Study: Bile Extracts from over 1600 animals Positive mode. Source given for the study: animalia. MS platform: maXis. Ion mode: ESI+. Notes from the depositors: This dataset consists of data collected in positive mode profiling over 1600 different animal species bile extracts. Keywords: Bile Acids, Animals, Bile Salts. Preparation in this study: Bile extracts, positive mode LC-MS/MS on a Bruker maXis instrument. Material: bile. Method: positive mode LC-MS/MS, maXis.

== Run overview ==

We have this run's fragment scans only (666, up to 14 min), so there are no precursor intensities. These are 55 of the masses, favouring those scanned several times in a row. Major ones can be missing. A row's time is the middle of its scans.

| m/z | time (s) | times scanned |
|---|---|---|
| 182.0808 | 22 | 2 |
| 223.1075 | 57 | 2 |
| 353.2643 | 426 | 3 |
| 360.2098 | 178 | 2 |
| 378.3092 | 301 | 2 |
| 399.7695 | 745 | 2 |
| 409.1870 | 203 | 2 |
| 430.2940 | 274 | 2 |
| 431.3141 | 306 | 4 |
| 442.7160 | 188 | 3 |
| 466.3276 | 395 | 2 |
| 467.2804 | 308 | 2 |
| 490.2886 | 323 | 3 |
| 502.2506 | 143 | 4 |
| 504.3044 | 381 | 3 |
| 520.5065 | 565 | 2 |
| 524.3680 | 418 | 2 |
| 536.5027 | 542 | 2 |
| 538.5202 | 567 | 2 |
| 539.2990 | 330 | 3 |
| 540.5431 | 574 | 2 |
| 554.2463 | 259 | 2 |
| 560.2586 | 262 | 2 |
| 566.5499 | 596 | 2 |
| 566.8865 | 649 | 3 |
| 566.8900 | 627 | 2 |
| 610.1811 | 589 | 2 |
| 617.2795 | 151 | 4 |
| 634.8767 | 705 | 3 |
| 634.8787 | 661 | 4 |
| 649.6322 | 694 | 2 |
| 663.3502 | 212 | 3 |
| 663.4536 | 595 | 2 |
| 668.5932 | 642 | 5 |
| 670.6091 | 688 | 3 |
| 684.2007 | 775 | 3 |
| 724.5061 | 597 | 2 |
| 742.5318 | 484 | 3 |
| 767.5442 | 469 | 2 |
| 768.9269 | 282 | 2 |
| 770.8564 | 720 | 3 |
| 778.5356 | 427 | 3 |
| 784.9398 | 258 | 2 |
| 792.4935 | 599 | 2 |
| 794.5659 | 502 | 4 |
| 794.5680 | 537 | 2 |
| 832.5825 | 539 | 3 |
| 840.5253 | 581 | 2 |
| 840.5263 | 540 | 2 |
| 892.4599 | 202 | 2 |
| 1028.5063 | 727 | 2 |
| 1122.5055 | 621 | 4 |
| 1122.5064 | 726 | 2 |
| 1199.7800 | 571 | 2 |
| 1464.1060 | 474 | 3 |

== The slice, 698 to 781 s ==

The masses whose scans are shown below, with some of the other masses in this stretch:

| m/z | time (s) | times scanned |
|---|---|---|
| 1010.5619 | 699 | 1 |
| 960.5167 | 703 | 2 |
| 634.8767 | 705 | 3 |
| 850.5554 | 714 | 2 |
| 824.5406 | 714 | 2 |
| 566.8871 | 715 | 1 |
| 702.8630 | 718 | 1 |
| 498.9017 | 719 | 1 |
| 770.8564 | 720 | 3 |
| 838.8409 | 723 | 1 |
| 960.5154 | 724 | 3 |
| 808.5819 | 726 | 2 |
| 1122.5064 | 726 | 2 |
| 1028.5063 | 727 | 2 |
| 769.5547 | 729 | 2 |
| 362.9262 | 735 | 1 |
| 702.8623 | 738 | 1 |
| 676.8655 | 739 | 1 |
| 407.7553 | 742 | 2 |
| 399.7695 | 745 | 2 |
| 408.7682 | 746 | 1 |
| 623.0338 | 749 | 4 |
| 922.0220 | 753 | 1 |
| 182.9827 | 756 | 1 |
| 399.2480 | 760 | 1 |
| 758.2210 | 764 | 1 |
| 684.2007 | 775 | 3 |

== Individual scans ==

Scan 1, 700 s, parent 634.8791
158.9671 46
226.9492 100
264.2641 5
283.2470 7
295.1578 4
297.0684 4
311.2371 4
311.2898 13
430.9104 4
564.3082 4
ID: Reads as salt cluster ion. (p = 0.80)

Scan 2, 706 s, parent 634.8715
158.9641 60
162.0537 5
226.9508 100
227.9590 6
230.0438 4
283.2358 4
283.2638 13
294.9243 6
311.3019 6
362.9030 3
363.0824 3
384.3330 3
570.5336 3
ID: Reads as salt cluster ion. (p = 0.80)

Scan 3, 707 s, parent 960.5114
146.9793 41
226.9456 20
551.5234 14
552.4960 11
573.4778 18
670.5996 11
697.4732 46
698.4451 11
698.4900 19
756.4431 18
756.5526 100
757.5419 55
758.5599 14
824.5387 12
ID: Ion formula probably C47H78NO19+. (p = 0.84).
Peak assignments: 698.4451 C37H64NO11+; 697.4732 C35H69O13+; 552.4960 C34H66NO4+

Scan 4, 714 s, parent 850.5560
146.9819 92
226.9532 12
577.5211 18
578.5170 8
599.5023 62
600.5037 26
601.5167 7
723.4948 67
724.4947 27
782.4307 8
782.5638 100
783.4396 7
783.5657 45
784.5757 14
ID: Ion formula probably C45H82NNaO10P+. This ion alone may not settle the call. (p = 0.70).
Peak assignments: 146.9819 C2H5NaO4P+

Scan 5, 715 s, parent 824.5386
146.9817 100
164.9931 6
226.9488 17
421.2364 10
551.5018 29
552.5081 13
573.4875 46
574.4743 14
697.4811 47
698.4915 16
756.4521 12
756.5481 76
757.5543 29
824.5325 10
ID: Ion formula probably C43H80NNaO10P+. This ion alone may not settle the call. (p = 0.53).
Peak assignments: 824.5325 C43H80NNaO10P+ precursor; 146.9817 C2H5NaO4P+

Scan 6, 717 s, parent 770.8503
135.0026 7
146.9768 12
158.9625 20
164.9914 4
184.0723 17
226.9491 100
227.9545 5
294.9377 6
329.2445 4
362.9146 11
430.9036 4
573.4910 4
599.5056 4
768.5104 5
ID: Reads as salt cluster ion. A better scan would help confirm this. (p = 0.88)

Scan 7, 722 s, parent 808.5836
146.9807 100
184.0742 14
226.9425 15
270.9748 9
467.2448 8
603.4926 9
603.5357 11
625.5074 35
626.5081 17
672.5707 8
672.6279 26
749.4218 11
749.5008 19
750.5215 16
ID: Ion formula probably C46H83NO8P+.

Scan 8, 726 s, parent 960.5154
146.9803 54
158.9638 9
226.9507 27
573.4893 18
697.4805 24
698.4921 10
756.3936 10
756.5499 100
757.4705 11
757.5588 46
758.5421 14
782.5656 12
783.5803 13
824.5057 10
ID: Ion formula probably C47H78NO19+. (p = 0.69).
Peak assignments: 824.5057 C44H74NO13+; 757.4705 C40H69O13+; 756.3936 C34H62NO17+; 698.4921 C42H68NO7+

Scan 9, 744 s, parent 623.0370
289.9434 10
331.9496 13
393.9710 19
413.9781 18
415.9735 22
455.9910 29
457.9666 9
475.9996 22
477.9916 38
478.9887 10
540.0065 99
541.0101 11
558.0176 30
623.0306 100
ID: Reads as inorganic or metal-containing ion. A better scan would help confirm this. (p = 0.60)

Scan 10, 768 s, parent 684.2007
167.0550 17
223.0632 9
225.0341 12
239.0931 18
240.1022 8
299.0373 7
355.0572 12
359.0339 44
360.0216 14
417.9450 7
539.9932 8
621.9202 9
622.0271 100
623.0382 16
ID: Reads as siloxane background ion. A better scan would help confirm this. (p = 0.93)

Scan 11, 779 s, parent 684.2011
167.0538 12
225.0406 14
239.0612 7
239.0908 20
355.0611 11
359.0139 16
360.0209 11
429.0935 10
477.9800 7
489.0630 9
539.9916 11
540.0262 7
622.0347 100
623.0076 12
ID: Reads as siloxane background ion. A better scan would help confirm this. (p = 0.93)

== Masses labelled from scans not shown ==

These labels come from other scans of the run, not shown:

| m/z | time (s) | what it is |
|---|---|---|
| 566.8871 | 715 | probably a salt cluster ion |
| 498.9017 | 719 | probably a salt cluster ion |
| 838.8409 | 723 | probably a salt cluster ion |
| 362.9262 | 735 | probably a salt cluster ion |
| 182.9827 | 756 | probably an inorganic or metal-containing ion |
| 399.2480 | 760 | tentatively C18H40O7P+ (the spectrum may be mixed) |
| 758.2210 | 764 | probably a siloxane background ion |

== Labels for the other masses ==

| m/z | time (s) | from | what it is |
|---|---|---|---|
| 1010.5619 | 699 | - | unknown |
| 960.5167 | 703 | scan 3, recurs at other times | tentatively C47H78NO19+ (perhaps background, or a peak's tail) |
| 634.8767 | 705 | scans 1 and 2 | probably a salt cluster ion |
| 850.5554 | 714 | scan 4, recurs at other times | tentatively C45H82NNaO10P+ (perhaps background, or a peak's tail) |
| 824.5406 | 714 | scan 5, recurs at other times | tentatively C43H80NNaO10P+ (perhaps background, or a peak's tail) |
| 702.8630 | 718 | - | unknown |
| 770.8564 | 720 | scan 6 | probably a salt cluster ion |
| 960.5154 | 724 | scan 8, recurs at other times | tentatively C47H78NO19+ (perhaps background, or a peak's tail) |
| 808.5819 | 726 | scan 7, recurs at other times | tentatively C46H83NO8P+ (perhaps background, or a peak's tail) |
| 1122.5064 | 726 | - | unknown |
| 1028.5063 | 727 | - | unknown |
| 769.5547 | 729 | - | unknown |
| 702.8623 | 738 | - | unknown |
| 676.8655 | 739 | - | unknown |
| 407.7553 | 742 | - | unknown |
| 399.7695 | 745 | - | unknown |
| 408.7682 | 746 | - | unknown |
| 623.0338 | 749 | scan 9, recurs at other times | probably an inorganic or metal-containing ion (perhaps background, or a peak's tail) |
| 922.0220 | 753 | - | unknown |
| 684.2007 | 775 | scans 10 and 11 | probably a siloxane background ion |